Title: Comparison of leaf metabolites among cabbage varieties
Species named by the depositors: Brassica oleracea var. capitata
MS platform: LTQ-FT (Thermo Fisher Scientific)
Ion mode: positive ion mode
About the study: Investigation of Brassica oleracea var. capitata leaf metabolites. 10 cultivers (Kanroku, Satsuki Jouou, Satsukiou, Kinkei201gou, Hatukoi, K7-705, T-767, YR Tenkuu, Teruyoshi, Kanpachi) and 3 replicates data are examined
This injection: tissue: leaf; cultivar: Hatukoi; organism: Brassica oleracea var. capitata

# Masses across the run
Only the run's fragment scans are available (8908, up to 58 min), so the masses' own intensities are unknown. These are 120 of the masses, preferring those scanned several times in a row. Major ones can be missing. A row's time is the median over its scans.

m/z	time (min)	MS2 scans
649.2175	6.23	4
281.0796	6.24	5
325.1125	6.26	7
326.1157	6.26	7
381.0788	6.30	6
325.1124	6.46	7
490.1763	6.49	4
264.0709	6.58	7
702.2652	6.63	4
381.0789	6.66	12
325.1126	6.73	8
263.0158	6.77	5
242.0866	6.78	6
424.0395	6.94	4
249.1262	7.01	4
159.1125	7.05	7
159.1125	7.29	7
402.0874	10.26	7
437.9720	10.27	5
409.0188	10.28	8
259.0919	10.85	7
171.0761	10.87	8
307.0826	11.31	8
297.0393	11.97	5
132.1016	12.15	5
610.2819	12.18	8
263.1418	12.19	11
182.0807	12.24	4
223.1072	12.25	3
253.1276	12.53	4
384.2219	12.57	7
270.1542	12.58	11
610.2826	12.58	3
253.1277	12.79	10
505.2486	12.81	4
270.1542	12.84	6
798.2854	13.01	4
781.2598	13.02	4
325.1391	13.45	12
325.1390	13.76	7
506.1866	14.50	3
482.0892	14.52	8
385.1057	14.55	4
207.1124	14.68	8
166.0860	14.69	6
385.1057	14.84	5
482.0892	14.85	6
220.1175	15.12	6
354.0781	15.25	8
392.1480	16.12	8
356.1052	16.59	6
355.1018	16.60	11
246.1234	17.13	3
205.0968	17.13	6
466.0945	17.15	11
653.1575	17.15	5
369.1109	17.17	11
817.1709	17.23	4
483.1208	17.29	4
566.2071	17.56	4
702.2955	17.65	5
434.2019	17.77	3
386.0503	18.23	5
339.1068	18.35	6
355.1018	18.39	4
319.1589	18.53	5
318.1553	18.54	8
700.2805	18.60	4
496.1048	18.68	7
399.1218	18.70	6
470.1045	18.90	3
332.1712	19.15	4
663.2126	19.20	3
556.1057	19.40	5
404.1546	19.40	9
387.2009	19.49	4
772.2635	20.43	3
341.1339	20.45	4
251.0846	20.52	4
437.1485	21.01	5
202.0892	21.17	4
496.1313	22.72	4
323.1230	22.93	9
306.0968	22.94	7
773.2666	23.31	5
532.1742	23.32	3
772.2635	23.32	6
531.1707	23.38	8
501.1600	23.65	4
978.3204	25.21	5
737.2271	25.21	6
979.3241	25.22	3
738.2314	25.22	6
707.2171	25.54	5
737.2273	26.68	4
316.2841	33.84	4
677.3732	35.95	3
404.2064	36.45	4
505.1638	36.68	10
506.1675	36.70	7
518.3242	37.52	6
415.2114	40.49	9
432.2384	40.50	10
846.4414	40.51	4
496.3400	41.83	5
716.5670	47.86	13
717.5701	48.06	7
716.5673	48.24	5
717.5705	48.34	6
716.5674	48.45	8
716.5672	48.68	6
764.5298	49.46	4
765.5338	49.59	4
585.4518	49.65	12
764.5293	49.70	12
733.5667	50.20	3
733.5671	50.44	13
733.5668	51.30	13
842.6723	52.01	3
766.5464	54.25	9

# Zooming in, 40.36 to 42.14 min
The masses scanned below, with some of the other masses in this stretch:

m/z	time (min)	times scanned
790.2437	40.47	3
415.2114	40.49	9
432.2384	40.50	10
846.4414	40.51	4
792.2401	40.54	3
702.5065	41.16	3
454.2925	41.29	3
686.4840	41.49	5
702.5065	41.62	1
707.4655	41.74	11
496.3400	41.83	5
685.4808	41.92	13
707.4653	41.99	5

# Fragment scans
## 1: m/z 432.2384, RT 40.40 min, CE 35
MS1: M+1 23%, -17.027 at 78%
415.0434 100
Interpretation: Ion formula probably C24H34NO6+. A better scan would help confirm this. Some main peaks are unassigned, so the spectrum may be mixed.

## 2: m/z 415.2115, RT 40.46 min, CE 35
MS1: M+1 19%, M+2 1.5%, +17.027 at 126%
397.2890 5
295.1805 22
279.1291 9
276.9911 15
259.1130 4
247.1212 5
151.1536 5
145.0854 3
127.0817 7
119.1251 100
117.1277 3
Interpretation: Ion formula probably C24H31O6+. This ion alone may not settle the call. Some main peaks are unassigned, so the spectrum may be mixed.

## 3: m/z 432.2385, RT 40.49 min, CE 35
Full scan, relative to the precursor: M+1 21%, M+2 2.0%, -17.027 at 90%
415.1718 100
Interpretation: Ion formula probably C24H34NO6+. A better scan would help confirm this. Some main peaks are unassigned, so the spectrum may be mixed.

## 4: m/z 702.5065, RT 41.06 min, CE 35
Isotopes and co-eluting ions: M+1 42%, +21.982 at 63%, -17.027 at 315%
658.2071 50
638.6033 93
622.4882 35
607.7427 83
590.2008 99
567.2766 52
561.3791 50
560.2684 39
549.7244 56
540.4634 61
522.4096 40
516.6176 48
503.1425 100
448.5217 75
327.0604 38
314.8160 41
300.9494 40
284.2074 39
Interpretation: Ion formula probably C38H73NO8P+. This ion alone may not settle the call. Some main peaks are unassigned, so the spectrum may be mixed.

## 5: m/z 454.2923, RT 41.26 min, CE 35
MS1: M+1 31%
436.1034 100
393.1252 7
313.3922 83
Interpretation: Ion formula probably C21H45NO7P+. A better scan would help confirm this. Some main peaks are unassigned, so the spectrum may be mixed.

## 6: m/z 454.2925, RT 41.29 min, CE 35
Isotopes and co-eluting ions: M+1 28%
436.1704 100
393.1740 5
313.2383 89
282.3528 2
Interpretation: Ion formula probably C21H45NO7P+. A better scan would help confirm this. Some main peaks are unassigned, so the spectrum may be mixed.

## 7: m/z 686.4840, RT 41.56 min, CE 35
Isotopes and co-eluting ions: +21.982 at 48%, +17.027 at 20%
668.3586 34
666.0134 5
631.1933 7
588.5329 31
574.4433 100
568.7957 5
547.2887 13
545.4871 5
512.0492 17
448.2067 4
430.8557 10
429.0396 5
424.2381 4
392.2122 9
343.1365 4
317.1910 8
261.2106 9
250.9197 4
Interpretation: Ion formula probably C38H70O8P+. What was isolated is the M+1 isotope of that ion.

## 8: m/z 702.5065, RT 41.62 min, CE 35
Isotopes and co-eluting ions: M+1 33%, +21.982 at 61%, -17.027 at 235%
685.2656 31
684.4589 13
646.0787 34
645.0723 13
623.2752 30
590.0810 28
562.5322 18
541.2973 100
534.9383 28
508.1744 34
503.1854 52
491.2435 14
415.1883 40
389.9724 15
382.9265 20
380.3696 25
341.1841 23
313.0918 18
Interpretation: Ion formula probably C38H73NO8P+. This ion alone may not settle the call. Some main peaks are unassigned, so the spectrum may be mixed.

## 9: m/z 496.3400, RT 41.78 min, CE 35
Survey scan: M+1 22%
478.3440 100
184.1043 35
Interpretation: Ion formula probably C24H51NO7P+. A better scan would help confirm this. Some main peaks are unassigned, so the spectrum may be mixed.

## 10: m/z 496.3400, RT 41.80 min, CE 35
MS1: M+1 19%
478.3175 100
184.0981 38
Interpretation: Ion formula probably C24H51NO7P+. A better scan would help confirm this. Some main peaks are unassigned, so the spectrum may be mixed.

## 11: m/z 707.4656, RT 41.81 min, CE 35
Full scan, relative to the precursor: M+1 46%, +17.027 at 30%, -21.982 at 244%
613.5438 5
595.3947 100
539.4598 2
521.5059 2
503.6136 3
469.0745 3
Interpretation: Ion formula probably C38H69NaO8P+. This ion alone may not settle the call.

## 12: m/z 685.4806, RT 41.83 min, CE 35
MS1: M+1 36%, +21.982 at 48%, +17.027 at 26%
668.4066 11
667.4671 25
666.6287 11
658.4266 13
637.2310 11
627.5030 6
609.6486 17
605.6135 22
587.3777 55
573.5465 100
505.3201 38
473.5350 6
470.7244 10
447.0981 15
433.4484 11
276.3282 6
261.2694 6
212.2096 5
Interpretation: Ion formula probably C38H70O8P+. A better scan would help confirm this. Some main peaks are unassigned, so the spectrum may be mixed.

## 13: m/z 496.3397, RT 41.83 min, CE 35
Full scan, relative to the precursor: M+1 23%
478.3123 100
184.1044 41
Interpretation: Ion formula probably C24H51NO7P+. A better scan would help confirm this. Some main peaks are unassigned, so the spectrum may be mixed.

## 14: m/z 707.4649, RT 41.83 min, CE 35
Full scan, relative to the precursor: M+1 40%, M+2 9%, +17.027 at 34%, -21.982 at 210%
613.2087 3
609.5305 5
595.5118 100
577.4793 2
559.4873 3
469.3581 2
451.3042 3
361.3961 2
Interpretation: Ion formula probably C38H69NaO8P+. This ion alone may not settle the call. Some main peaks are unassigned, so the spectrum may be mixed.

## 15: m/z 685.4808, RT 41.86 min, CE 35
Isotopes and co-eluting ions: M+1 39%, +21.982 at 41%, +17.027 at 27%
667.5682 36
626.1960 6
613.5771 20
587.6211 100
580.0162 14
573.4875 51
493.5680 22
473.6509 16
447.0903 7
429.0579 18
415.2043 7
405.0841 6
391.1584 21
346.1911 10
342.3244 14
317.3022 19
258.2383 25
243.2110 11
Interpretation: Ion formula probably C38H70O8P+. A better scan would help confirm this. Some main peaks are unassigned, so the spectrum may be mixed.

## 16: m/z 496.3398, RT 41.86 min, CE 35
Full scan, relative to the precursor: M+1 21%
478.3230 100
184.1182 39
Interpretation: Ion formula probably C24H51NO7P+. A better scan would help confirm this.

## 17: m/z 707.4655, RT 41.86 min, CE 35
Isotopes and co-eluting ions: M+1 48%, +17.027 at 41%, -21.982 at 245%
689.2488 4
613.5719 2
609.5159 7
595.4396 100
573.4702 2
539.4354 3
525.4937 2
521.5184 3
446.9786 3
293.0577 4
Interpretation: Ion formula probably C38H69NaO8P+. This ion alone may not settle the call. Confidence 0.52.
Peaks: 595.4396 C38H59O5+

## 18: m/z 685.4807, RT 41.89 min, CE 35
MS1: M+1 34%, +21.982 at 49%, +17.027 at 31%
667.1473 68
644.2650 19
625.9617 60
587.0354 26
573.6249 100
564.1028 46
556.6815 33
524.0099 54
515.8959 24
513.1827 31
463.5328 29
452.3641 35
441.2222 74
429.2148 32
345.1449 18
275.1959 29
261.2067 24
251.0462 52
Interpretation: Ion formula probably C38H70O8P+. A better scan would help confirm this. Some main peaks are unassigned, so the spectrum may be mixed.

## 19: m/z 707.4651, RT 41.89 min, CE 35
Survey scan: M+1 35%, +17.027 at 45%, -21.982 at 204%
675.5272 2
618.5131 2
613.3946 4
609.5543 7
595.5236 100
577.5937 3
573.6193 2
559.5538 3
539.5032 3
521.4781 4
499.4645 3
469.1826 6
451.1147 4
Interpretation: Ion formula probably C38H69NaO8P+. This ion alone may not settle the call. Some main peaks are unassigned, so the spectrum may be mixed.

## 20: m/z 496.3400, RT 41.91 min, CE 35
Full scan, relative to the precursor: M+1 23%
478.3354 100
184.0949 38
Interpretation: Ion formula probably C24H51NO7P+. A better scan would help confirm this.

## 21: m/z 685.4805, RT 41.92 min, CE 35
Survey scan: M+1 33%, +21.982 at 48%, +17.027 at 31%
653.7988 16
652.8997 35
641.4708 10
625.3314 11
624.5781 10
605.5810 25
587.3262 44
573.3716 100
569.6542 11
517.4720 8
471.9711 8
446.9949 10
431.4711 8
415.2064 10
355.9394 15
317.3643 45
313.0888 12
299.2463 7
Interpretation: Ion formula probably C38H70O8P+. A better scan would help confirm this. Some main peaks are unassigned, so the spectrum may be mixed.

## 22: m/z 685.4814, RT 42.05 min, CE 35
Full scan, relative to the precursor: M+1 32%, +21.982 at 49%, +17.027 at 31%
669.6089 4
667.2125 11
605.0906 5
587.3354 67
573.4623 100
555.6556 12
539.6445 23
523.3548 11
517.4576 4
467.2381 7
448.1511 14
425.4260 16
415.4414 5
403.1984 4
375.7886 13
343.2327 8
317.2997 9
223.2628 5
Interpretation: Ion formula probably C38H70O8P+. A better scan would help confirm this. Some main peaks are unassigned, so the spectrum may be mixed.

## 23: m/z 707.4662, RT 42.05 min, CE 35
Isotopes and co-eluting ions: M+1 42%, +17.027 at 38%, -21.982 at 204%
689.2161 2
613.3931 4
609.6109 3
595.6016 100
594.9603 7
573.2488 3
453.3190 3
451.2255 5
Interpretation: Ion formula probably C38H69NaO8P+. This ion alone may not settle the call. Some main peaks are unassigned, so the spectrum may be mixed.

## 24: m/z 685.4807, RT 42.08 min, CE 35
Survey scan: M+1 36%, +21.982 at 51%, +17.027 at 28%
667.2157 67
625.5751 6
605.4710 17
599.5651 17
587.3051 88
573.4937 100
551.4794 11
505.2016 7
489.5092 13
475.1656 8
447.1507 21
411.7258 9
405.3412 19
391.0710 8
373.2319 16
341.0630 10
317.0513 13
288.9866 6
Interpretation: Ion formula probably C38H70O8P+. A better scan would help confirm this. Some main peaks are unassigned, so the spectrum may be mixed.

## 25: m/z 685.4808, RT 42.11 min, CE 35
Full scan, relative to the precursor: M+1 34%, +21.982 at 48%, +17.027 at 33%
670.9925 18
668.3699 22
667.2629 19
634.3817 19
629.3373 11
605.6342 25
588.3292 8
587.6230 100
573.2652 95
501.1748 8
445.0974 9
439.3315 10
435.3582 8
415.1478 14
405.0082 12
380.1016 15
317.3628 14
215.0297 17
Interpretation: Ion formula probably C38H70O8P+. A better scan would help confirm this. Some main peaks are unassigned, so the spectrum may be mixed.

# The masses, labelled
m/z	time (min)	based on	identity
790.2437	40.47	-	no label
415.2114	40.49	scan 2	tentatively C24H31O6+ (the spectrum may be mixed)
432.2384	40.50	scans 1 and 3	tentatively C24H34NO6+ (the spectrum may be mixed)
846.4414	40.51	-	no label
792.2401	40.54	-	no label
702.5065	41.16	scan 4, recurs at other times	tentatively C38H73NO8P+ (the spectrum may be mixed) (perhaps background, or a peak's tail)
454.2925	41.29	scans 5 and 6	tentatively C21H45NO7P+ (the spectrum may be mixed)
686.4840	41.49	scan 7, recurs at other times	perhaps an isotope peak of C38H70O8P+ (perhaps background, or a peak's tail)
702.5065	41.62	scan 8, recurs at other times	tentatively C38H73NO8P+ (the spectrum may be mixed) (perhaps background, or a peak's tail)
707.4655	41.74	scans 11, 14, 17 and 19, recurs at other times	tentatively C38H69NaO8P+ (perhaps background, or a peak's tail)
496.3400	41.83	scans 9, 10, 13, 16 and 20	tentatively C24H51NO7P+ (the spectrum may be mixed)
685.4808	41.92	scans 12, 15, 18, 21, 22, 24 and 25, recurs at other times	tentatively C38H70O8P+ (the spectrum may be mixed) (perhaps background, or a peak's tail)
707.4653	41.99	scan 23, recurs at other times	tentatively C38H69NaO8P+ (the spectrum may be mixed) (perhaps background, or a peak's tail)